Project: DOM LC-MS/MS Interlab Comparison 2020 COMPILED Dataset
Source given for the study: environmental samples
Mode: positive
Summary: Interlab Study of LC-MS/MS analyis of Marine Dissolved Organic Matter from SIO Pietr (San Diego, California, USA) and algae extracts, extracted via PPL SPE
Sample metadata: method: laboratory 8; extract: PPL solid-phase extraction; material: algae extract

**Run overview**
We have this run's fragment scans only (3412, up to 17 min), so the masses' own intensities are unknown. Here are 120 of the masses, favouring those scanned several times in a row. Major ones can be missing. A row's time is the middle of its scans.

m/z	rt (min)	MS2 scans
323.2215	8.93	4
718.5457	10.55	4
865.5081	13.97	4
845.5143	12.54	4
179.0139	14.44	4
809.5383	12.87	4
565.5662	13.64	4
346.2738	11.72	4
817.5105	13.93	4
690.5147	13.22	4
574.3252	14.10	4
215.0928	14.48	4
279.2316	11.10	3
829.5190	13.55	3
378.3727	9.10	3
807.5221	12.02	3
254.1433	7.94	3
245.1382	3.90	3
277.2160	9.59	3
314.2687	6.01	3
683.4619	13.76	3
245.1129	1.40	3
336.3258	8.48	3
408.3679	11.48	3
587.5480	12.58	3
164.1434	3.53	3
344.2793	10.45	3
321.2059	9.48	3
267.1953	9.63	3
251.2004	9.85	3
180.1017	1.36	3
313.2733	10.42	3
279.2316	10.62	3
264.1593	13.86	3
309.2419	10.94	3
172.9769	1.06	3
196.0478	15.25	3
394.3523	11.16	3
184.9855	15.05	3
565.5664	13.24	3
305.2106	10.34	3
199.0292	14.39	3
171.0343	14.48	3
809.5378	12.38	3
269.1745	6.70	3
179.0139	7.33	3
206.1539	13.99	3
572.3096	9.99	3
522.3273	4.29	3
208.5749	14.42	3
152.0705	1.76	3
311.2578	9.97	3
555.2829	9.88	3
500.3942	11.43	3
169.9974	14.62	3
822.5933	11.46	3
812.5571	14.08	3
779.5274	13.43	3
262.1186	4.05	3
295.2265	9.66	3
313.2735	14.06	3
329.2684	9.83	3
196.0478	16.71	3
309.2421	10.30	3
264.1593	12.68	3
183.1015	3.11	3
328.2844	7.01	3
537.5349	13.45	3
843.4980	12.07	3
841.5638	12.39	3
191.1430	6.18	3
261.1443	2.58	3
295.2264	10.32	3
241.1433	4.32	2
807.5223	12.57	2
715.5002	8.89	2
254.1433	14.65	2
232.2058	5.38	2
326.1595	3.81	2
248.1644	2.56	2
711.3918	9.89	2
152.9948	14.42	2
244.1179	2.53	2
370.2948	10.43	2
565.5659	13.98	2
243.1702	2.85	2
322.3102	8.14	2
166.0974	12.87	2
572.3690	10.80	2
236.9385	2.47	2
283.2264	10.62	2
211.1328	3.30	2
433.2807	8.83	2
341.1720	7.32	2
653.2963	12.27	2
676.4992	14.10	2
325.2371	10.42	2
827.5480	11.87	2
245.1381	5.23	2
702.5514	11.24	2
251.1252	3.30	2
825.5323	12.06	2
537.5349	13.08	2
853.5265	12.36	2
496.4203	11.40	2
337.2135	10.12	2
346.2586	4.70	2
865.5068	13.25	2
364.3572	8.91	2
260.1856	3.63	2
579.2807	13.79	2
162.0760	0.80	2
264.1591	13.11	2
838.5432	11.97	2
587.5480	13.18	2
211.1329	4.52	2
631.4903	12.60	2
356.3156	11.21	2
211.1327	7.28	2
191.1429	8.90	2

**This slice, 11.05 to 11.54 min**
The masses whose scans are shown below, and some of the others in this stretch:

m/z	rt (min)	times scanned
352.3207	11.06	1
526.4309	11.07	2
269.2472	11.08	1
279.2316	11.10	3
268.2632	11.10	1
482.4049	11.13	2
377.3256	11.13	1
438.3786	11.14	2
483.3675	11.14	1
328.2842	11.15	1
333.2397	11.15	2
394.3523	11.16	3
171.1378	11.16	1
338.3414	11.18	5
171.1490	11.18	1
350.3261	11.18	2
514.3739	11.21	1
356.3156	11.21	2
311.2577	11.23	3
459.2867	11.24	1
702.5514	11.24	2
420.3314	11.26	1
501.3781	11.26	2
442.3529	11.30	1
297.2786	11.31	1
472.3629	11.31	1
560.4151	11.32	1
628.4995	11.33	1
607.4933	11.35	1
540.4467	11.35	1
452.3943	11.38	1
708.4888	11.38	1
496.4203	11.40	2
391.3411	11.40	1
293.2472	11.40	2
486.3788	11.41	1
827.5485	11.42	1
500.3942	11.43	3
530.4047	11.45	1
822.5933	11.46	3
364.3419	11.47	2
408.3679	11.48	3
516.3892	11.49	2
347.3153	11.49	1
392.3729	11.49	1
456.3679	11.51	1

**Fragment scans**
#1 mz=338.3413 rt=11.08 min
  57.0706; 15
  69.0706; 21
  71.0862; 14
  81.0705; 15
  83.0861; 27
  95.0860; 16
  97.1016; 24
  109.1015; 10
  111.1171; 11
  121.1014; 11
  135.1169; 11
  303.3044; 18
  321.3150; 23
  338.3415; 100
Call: A weak lead: FA 22:1 amide, C22H43NO, [M+H]+.
Peak assignments:
- m/z 57.0706 C4H9+
- m/z 69.0706 C5H9+
- m/z 71.0862 C5H11+
- m/z 81.0705 C6H9+
- m/z 83.0861 C6H11+
- m/z 95.0860 C7H11+
- m/z 97.1016 C7H13+
- m/z 109.1015 C8H13+
- m/z 111.1171 C8H15+
- m/z 121.1014 C9H13+
- m/z 135.1169 C10H15+
- m/z 303.3044 C22H39+
- m/z 321.3150 C22H41O+
- m/z 338.3415 precursor

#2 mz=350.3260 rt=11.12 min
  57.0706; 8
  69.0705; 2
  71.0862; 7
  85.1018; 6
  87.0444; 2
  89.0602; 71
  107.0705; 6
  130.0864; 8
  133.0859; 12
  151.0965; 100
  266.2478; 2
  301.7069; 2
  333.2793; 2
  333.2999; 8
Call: Tentatively 2-[2-(2-tridecoxyethoxy)ethoxy]ethanol, CCCCCCCCCCCCCOCCOCCOCCO or a related isomer (C19H40O4, [M+NH4]+).
Peak assignments:
- m/z 57.0706 C4H9+
- m/z 71.0862 C5H11+
- m/z 85.1018 C6H13+
- m/z 107.0705 C4H11O3+
- m/z 151.0965 C6H15O4+
- m/z 333.2999 C19H41O4+

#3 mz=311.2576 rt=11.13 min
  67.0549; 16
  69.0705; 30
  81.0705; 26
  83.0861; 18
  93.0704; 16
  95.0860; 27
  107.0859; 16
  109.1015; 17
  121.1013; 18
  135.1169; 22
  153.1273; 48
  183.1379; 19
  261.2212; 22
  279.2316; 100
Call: Ion formula C19H35O3+; adduct and structure open. Possibly formed in the source.
Peak assignments:
- m/z 67.0549 C5H7+
- m/z 69.0705 C5H9+
- m/z 81.0705 C6H9+
- m/z 83.0861 C6H11+
- m/z 93.0704 C7H9+
- m/z 95.0860 C7H11+
- m/z 107.0859 C8H11+
- m/z 109.1015 C8H13+
- m/z 121.1013 C9H13+
- m/z 135.1169 C10H15+
- m/z 153.1273 C10H17O+
- m/z 183.1379 C11H19O2+
- m/z 261.2212 C18H29O+
- m/z 279.2316 C18H31O2+

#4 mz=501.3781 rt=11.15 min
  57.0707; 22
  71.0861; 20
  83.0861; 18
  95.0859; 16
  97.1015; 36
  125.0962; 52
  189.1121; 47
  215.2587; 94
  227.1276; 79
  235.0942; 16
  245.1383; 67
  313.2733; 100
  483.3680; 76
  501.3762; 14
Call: Best ion formula, uncertain: C28H53O7+.
Peak assignments:
- m/z 57.0707 C4H9+
- m/z 71.0861 C5H11+
- m/z 83.0861 C6H11+
- m/z 95.0859 C7H11+
- m/z 97.1015 C7H13+
- m/z 125.0962 C8H13O+
- m/z 189.1121 C9H17O4+
- m/z 227.1276 C12H19O4+
- m/z 245.1383 C12H21O5+
- m/z 313.2733 C19H37O3+
- m/z 483.3680 C28H51O6+
- m/z 501.3762 precursor

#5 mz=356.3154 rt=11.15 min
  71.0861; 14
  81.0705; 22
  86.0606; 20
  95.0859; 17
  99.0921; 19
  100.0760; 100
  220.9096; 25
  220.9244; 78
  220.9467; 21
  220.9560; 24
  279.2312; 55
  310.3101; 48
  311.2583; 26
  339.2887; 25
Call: Tentatively N-Palmitoyl valine, CCCCCCCCCCCCCCCC(=O)NC(C(=O)O)C(C)C or a related isomer (C21H41NO3, [M+H]+).
Peak assignments:
- m/z 71.0861 C5H11+
- m/z 81.0705 C6H9+
- m/z 86.0606 C4H8NO+
- m/z 95.0859 C7H11+
- m/z 100.0760 C5H10NO+
- m/z 310.3101 C20H40NO+
- m/z 311.2583 C19H35O3+

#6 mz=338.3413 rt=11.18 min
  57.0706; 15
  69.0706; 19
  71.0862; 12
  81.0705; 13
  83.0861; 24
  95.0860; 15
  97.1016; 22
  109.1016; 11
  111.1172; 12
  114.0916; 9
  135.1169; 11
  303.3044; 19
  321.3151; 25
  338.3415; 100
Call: Likely formula C22H43NO ([M+H]+, ion C22H44NO+).
Peak assignments:
- m/z 57.0706 C4H9+
- m/z 69.0706 C5H9+
- m/z 71.0862 C5H11+
- m/z 81.0705 C6H9+
- m/z 83.0861 C6H11+
- m/z 95.0860 C7H11+
- m/z 97.1016 C7H13+
- m/z 109.1016 C8H13+
- m/z 111.1172 C8H15+
- m/z 114.0916 C6H12NO+
- m/z 135.1169 C10H15+
- m/z 303.3044 C22H39+
- m/z 321.3151 C22H41O+
- m/z 338.3415 precursor

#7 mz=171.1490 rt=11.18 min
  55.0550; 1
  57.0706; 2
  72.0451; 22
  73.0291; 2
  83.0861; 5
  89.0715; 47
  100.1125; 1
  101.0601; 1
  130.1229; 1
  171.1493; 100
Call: [M+H]+ of C9H18N2O, probably 3-Cyclohexyl-1,1-dimethylurea, CN(C)C(=O)NC1CCCCC1.
Peak assignments:
- m/z 57.0706 C4H9+
- m/z 72.0451 C3H6NO+
- m/z 83.0861 C6H11+
- m/z 89.0715 C3H9N2O+
- m/z 171.1493 precursor
Structure candidates for C9H18N2O [M+H]+, most likely first:
- 3-Cyclohexyl-1,1-dimethylurea, CN(C)C(=O)NC1CCCCC1: 0.73
- none of these: 0.27

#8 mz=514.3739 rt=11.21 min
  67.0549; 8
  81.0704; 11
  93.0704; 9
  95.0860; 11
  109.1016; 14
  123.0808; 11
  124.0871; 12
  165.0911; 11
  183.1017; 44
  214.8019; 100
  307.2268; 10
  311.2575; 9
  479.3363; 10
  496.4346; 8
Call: Likely formula C28H48O7 ([M+NH4]+, ion C28H52NO7+). This scan alone may not settle the call.
Peak assignments:
- m/z 67.0549 C5H7+
- m/z 81.0704 C6H9+
- m/z 93.0704 C7H9+
- m/z 95.0860 C7H11+
- m/z 109.1016 C8H13+
- m/z 123.0808 C8H11O+
- m/z 165.0911 C10H13O2+
- m/z 183.1017 C10H15O3+
- m/z 307.2268 C19H31O3+
- m/z 479.3363 C28H47O6+

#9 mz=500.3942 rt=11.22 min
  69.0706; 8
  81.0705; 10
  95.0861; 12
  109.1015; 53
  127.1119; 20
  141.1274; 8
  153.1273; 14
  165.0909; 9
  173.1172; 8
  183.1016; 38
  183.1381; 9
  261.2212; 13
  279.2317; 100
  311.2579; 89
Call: Likely formula C28H50O6 ([M+NH4]+, ion C28H54NO6+).
Peak assignments:
- m/z 69.0706 C5H9+
- m/z 81.0705 C6H9+
- m/z 95.0861 C7H11+
- m/z 109.1015 C8H13+
- m/z 127.1119 C8H15O+
- m/z 141.1274 C9H17O+
- m/z 153.1273 C10H17O+
- m/z 165.0909 C10H13O2+
- m/z 173.1172 C9H17O3+
- m/z 183.1016 C10H15O3+
- m/z 183.1381 C11H19O2+
- m/z 261.2212 C18H29O+
- m/z 279.2317 C18H31O2+
- m/z 311.2579 C19H35O3+

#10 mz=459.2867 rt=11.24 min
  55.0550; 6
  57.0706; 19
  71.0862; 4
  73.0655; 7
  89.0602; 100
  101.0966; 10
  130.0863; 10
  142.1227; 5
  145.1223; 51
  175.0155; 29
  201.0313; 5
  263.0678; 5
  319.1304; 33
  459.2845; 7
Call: Small ions: 145.1223 C8H17O2+, 130.0863 C6H12NO2+, 101.0966 C6H13O+, 89.0602 C4H9O2+. Commonly read as 89.0602 (polyethylene glycol unit), though other structures fit.

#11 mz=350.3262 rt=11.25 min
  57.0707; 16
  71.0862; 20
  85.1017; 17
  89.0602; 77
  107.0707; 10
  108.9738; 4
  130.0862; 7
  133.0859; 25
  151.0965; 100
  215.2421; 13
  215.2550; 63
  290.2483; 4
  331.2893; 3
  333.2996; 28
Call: Tentatively 2-[2-(2-tridecoxyethoxy)ethoxy]ethanol, CCCCCCCCCCCCCOCCOCCOCCO or a related isomer (C19H40O4, [M+NH4]+).
Peak assignments:
- m/z 57.0707 C4H9+
- m/z 71.0862 C5H11+
- m/z 85.1017 C6H13+
- m/z 107.0707 C4H11O3+
- m/z 151.0965 C6H15O4+
- m/z 333.2996 C19H41O4+
Structure candidates for C19H40O4 [M+NH4]+, most likely first:
- 2-[2-(2-tridecoxyethoxy)ethoxy]ethanol, CCCCCCCCCCCCCOCCOCCOCCO: 0.35
- 2-[2-[2-(11-methyldodecoxy)ethoxy]ethoxy]ethanol, CC(C)CCCCCCCCCCOCCOCCOCCO: 0.05
- none of these: 0.60

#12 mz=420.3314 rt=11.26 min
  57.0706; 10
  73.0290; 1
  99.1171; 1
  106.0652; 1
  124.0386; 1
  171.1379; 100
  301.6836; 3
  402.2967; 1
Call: Likely formula C22H42O6 ([M+NH4]+, ion C22H46NO6+).
Peak assignments:
- m/z 57.0706 C4H9+
- m/z 171.1379 C10H19O2+

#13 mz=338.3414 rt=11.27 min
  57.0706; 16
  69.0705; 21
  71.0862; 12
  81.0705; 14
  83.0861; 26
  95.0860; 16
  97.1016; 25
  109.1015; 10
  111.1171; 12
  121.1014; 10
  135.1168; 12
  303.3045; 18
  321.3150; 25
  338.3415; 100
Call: Likely formula C22H43NO ([M+H]+, ion C22H44NO+).
Peak assignments:
- m/z 57.0706 C4H9+
- m/z 69.0705 C5H9+
- m/z 71.0862 C5H11+
- m/z 81.0705 C6H9+
- m/z 83.0861 C6H11+
- m/z 95.0860 C7H11+
- m/z 97.1016 C7H13+
- m/z 109.1015 C8H13+
- m/z 111.1171 C8H15+
- m/z 121.1014 C9H13+
- m/z 135.1168 C10H15+
- m/z 303.3045 C22H39+
- m/z 321.3150 C22H41O+
- m/z 338.3415 precursor

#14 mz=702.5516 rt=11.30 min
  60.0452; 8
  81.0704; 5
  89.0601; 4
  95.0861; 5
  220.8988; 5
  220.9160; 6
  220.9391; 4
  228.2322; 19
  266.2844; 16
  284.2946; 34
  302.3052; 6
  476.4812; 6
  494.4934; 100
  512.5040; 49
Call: Likely formula C39H75NO9 ([M+H]+, ion C39H76NO9+).
Peak assignments:
- m/z 60.0452 C2H6NO+
- m/z 81.0704 C6H9+
- m/z 95.0861 C7H11+
- m/z 228.2322 C14H30NO+
- m/z 266.2844 C18H36N+
- m/z 284.2946 C18H38NO+
- m/z 302.3052 C18H40NO2+
- m/z 494.4934 C32H64NO2+
- m/z 512.5040 C32H66NO3+

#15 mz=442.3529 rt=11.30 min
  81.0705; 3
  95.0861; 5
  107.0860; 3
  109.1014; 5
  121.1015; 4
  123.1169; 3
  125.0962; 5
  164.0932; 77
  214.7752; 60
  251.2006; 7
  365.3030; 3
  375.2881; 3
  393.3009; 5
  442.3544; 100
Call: Best ion formula, uncertain: C25H48NO5+. Another ion of the same compound would help confirm this.

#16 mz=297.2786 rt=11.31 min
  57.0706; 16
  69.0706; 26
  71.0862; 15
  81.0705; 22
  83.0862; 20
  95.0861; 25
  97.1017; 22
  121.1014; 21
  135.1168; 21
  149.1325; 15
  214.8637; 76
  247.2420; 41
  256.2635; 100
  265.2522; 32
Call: Ion formula C19H37O2+; adduct and structure open.
Peak assignments:
- m/z 57.0706 C4H9+
- m/z 69.0706 C5H9+
- m/z 71.0862 C5H11+
- m/z 81.0705 C6H9+
- m/z 83.0862 C6H11+
- m/z 95.0861 C7H11+
- m/z 97.1017 C7H13+
- m/z 121.1014 C9H13+
- m/z 135.1168 C10H15+
- m/z 149.1325 C11H17+
- m/z 247.2420 C18H31+
- m/z 265.2522 C18H33O+

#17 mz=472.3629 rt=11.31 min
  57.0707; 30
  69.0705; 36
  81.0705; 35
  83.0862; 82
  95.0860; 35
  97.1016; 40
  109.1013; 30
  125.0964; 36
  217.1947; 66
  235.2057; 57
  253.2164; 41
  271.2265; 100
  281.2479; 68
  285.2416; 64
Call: Best ion formula, uncertain: C26H50NO6+.
Peak assignments:
- m/z 57.0707 C4H9+
- m/z 69.0705 C5H9+
- m/z 81.0705 C6H9+
- m/z 83.0862 C6H11+
- m/z 95.0860 C7H11+
- m/z 97.1016 C7H13+
- m/z 109.1013 C8H13+
- m/z 125.0964 C8H13O+
- m/z 217.1947 C16H25+
- m/z 235.2057 C16H27O+
- m/z 253.2164 C16H29O2+
- m/z 271.2265 C16H31O3+
- m/z 281.2479 C18H33O2+

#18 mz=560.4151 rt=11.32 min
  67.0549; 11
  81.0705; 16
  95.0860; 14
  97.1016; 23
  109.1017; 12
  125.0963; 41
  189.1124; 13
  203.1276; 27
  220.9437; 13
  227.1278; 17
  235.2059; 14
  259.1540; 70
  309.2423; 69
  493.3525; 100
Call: Likely formula C30H54O8 ([M+NH4]+, ion C30H58NO8+).
Peak assignments:
- m/z 67.0549 C5H7+
- m/z 81.0705 C6H9+
- m/z 95.0860 C7H11+
- m/z 97.1016 C7H13+
- m/z 109.1017 C8H13+
- m/z 125.0963 C8H13O+
- m/z 189.1124 C9H17O4+
- m/z 203.1276 C10H19O4+
- m/z 227.1278 C12H19O4+
- m/z 235.2059 C16H27O+
- m/z 259.1540 C13H23O5+
- m/z 309.2423 C19H33O3+
- m/z 493.3525 C29H49O6+

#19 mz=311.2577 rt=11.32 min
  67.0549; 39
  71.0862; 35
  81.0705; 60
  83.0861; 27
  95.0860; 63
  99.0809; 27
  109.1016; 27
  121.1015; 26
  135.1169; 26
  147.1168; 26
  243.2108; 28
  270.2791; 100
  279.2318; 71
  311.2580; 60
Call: Ion formula C19H35O3+; adduct and structure open.
Peak assignments:
- m/z 67.0549 C5H7+
- m/z 71.0862 C5H11+
- m/z 81.0705 C6H9+
- m/z 83.0861 C6H11+
- m/z 95.0860 C7H11+
- m/z 99.0809 C6H11O+
- m/z 109.1016 C8H13+
- m/z 121.1015 C9H13+
- m/z 135.1169 C10H15+
- m/z 147.1168 C11H15+
- m/z 243.2108 C18H27+
- m/z 279.2318 C18H31O2+
- m/z 311.2580 precursor

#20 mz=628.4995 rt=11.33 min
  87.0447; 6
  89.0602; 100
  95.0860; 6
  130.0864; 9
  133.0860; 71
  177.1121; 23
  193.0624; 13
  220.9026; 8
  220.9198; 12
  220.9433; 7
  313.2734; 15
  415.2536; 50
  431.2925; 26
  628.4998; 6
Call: Tentatively CCCCCCCCCCCCCCOCCOCCOCCOCCOCCOCCOCCOCCOCCO or a related isomer (C32H66O10, [M+NH4]+). Likely class: Organooxygen compounds.
Peak assignments:
- m/z 87.0447 C4H7O2+
- m/z 89.0602 C4H9O2+
- m/z 95.0860 C7H11+
- m/z 133.0860 C6H13O3+
- m/z 177.1121 C8H17O4+
- m/z 313.2734 C19H37O3+
- m/z 415.2536 C18H39O10+
- m/z 628.4998 precursor

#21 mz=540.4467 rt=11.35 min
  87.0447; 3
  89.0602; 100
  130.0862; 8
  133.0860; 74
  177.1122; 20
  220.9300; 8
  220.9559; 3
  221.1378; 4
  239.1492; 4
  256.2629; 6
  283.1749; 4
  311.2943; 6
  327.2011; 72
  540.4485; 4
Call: Tentatively CCCCCCCCCCCCCCOCCOCCOCCOCCOCCOCCOCCO or a related isomer (C28H58O8, [M+NH4]+).
Peak assignments:
- m/z 239.1492 C10H23O6+
- m/z 256.2629 C16H34NO+
- m/z 283.1749 C12H27O7+
- m/z 327.2011 C14H31O8+
- m/z 540.4485 precursor

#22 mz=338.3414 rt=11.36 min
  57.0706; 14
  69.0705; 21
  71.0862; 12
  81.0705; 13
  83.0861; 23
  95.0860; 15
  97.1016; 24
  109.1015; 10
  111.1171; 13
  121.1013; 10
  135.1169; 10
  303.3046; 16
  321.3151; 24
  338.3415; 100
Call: A weak lead: FA 22:1 amide, C22H43NO, [M+H]+.
Peak assignments:
- m/z 57.0706 C4H9+
- m/z 69.0705 C5H9+
- m/z 71.0862 C5H11+
- m/z 81.0705 C6H9+
- m/z 83.0861 C6H11+
- m/z 95.0860 C7H11+
- m/z 97.1016 C7H13+
- m/z 109.1015 C8H13+
- m/z 111.1171 C8H15+
- m/z 121.1013 C9H13+
- m/z 135.1169 C10H15+
- m/z 303.3046 C22H39+
- m/z 321.3151 C22H41O+
- m/z 338.3415 precursor

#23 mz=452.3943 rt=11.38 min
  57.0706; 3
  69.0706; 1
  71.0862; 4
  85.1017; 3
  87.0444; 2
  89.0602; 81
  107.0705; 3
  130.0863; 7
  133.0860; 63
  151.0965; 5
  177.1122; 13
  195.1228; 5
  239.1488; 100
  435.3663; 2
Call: Likely CCCCCCCCCCCCCCOCCOCCOCCOCCOCCO or a close isomer (C24H50O6, [M+NH4]+). Likely class: Organooxygen compounds.
Peak assignments:
- m/z 71.0862 C5H11+
- m/z 151.0965 C6H15O4+
- m/z 195.1228 C8H19O5+
- m/z 239.1488 C10H23O6+

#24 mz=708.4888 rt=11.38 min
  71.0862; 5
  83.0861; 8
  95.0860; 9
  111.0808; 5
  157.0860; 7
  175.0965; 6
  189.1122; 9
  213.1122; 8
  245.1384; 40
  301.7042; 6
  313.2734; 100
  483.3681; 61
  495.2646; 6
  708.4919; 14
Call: Best ion formula, uncertain: C34H71NNaO12+. Another ion of the same compound would help confirm this.
Peak assignments:
- m/z 71.0862 C5H11+
- m/z 83.0861 C6H11+
- m/z 95.0860 C7H11+
- m/z 111.0808 C7H11O+
- m/z 157.0860 C8H13O3+
- m/z 175.0965 C8H15O4+
- m/z 189.1122 C9H17O4+
- m/z 213.1122 C11H17O4+
- m/z 245.1384 C12H21O5+
- m/z 313.2734 C19H37O3+
- m/z 708.4919 precursor

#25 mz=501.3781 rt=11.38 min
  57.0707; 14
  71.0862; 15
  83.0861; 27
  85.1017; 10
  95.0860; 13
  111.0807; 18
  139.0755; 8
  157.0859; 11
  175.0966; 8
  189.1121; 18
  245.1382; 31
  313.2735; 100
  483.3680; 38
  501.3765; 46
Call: Likely formula C28H52O7 ([M+H]+, ion C28H53O7+).
Peak assignments:
- m/z 57.0707 C4H9+
- m/z 71.0862 C5H11+
- m/z 83.0861 C6H11+
- m/z 85.1017 C6H13+
- m/z 95.0860 C7H11+
- m/z 111.0807 C7H11O+
- m/z 139.0755 C8H11O2+
- m/z 157.0859 C8H13O3+
- m/z 175.0966 C8H15O4+
- m/z 189.1121 C9H17O4+
- m/z 245.1382 C12H21O5+
- m/z 313.2735 C19H37O3+
- m/z 483.3680 C28H51O6+
- m/z 501.3765 precursor

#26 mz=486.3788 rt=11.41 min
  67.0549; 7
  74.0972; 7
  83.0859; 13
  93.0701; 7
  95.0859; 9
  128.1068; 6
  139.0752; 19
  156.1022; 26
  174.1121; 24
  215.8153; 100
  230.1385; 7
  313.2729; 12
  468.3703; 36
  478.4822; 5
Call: Likely formula C27H51NO6 ([M+H]+, ion C27H52NO6+). This scan alone may not settle the call.
Peak assignments:
- m/z 67.0549 C5H7+
- m/z 74.0972 C4H12N+
- m/z 83.0859 C6H11+
- m/z 93.0701 C7H9+
- m/z 95.0859 C7H11+
- m/z 128.1068 C7H14NO+
- m/z 139.0752 C8H11O2+
- m/z 156.1022 C8H14NO2+
- m/z 174.1121 C8H16NO3+
- m/z 230.1385 C11H20NO4+
- m/z 468.3703 C27H50NO5+

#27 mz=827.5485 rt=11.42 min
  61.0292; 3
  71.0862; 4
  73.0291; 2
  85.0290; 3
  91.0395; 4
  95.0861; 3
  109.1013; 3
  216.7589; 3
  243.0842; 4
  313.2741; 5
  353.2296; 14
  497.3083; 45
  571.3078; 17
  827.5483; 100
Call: Best ion formula, uncertain: C43H80NaO13+.
Peak assignments:
- m/z 61.0292 C2H5O2+
- m/z 71.0862 C5H11+
- m/z 73.0291 C3H5O2+
- m/z 85.0290 C4H5O2+
- m/z 91.0395 C3H7O3+
- m/z 95.0861 C7H11+
- m/z 109.1013 C8H13+
- m/z 243.0842 C9H16NaO6+
- m/z 313.2741 C19H37O3+
- m/z 353.2296 C18H34NaO5+
- m/z 497.3083 C25H46NaO8+
- m/z 827.5483 precursor

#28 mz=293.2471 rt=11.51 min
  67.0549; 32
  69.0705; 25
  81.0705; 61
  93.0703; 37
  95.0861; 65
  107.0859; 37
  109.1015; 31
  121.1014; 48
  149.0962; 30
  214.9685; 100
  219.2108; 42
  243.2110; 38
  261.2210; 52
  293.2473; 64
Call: Ion formula C19H33O2+; adduct and structure open.
Peak assignments:
- m/z 67.0549 C5H7+
- m/z 69.0705 C5H9+
- m/z 81.0705 C6H9+
- m/z 93.0703 C7H9+
- m/z 95.0861 C7H11+
- m/z 107.0859 C8H11+
- m/z 109.1015 C8H13+
- m/z 121.1014 C9H13+
- m/z 149.0962 C10H13O+
- m/z 219.2108 C16H27+
- m/z 243.2110 C18H27+
- m/z 261.2210 C18H29O+
- m/z 293.2473 precursor

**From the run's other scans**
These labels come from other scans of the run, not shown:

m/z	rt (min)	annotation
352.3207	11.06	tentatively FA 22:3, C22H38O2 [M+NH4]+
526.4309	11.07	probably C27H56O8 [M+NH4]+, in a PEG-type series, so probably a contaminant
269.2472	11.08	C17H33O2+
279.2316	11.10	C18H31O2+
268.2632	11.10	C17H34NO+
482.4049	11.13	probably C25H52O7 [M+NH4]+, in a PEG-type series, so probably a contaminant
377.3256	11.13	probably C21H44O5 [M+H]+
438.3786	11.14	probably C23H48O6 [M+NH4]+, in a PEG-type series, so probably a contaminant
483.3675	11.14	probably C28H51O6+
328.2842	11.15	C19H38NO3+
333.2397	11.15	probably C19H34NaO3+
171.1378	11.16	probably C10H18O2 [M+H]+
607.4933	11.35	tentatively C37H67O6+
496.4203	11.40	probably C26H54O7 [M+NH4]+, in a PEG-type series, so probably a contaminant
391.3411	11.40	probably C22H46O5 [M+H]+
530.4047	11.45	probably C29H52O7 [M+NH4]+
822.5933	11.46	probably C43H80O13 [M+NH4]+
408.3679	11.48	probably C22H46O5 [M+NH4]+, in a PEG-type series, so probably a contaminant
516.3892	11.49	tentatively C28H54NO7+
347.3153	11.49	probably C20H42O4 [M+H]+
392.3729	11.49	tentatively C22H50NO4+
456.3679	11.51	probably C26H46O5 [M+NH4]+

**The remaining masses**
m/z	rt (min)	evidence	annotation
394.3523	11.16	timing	probably [M+NH4]+ of the molecule that gives 377.3256 (C21H44O5)
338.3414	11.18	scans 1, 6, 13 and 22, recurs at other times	tentatively FA 22:1 amide, C22H43NO [M+H]+, usually a lab contaminant (perhaps background, or a peak's tail)
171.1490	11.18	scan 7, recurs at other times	likely 3-Cyclohexyl-1,1-dimethylurea, C9H18N2O [M+H]+ (perhaps background, or a peak's tail)
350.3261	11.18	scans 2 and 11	tentatively 2-[2-(2-tridecoxyethoxy)ethoxy]ethanol or an isomer, C19H40O4 [M+NH4]+, usually a lab contaminant
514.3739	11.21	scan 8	probably C28H48O7 [M+NH4]+
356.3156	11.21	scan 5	tentatively N-Palmitoyl valine or an isomer, C21H41NO3 [M+H]+
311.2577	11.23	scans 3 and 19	C19H35O3+
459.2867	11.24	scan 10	not assigned
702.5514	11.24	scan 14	probably C39H75NO9 [M+H]+
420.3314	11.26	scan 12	probably C22H42O6 [M+NH4]+
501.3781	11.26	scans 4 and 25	probably C28H52O7 [M+H]+
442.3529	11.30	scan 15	tentatively C25H48NO5+
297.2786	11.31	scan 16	C19H37O2+
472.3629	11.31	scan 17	tentatively C26H50NO6+
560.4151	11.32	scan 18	probably C30H54O8 [M+NH4]+
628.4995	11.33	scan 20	tentatively CCCCCCCCCCCCCCOCCOCCOCCOCCOCCOCCOCCOCCOCCO or an isomer, C32H66O10 [M+NH4]+, usually a lab contaminant
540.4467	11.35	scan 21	tentatively CCCCCCCCCCCCCCOCCOCCOCCOCCOCCOCCOCCO or an isomer, C28H58O8 [M+NH4]+, usually a lab contaminant
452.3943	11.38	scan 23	likely CCCCCCCCCCCCCCOCCOCCOCCOCCOCCO or an isomer, C24H50O6 [M+NH4]+, usually a lab contaminant
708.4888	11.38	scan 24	tentatively C34H71NNaO12+
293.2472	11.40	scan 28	C19H33O2+
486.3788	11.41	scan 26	probably C27H51NO6 [M+H]+
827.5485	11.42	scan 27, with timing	probably [M+Na]+ of the molecule that gives 822.5933 (C43H80O13)
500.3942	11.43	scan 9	probably C28H50O6 [M+NH4]+
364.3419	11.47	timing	probably [M+NH4]+ of the molecule that gives 347.3153 (C20H42O4)

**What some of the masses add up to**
- At 11.13 min, 2 masses probably come from one molecule, C21H44O5: 377.3256 [M+H]+ and 394.3523 [M+NH4]+.
- At 11.46 min, 2 masses probably come from one molecule, C43H80O13: 822.5933 [M+NH4]+ and 827.5485 [M+Na]+.
- At 11.49 min, 2 masses probably come from one molecule, C20H42O4: 347.3153 [M+H]+ and 364.3419 [M+NH4]+.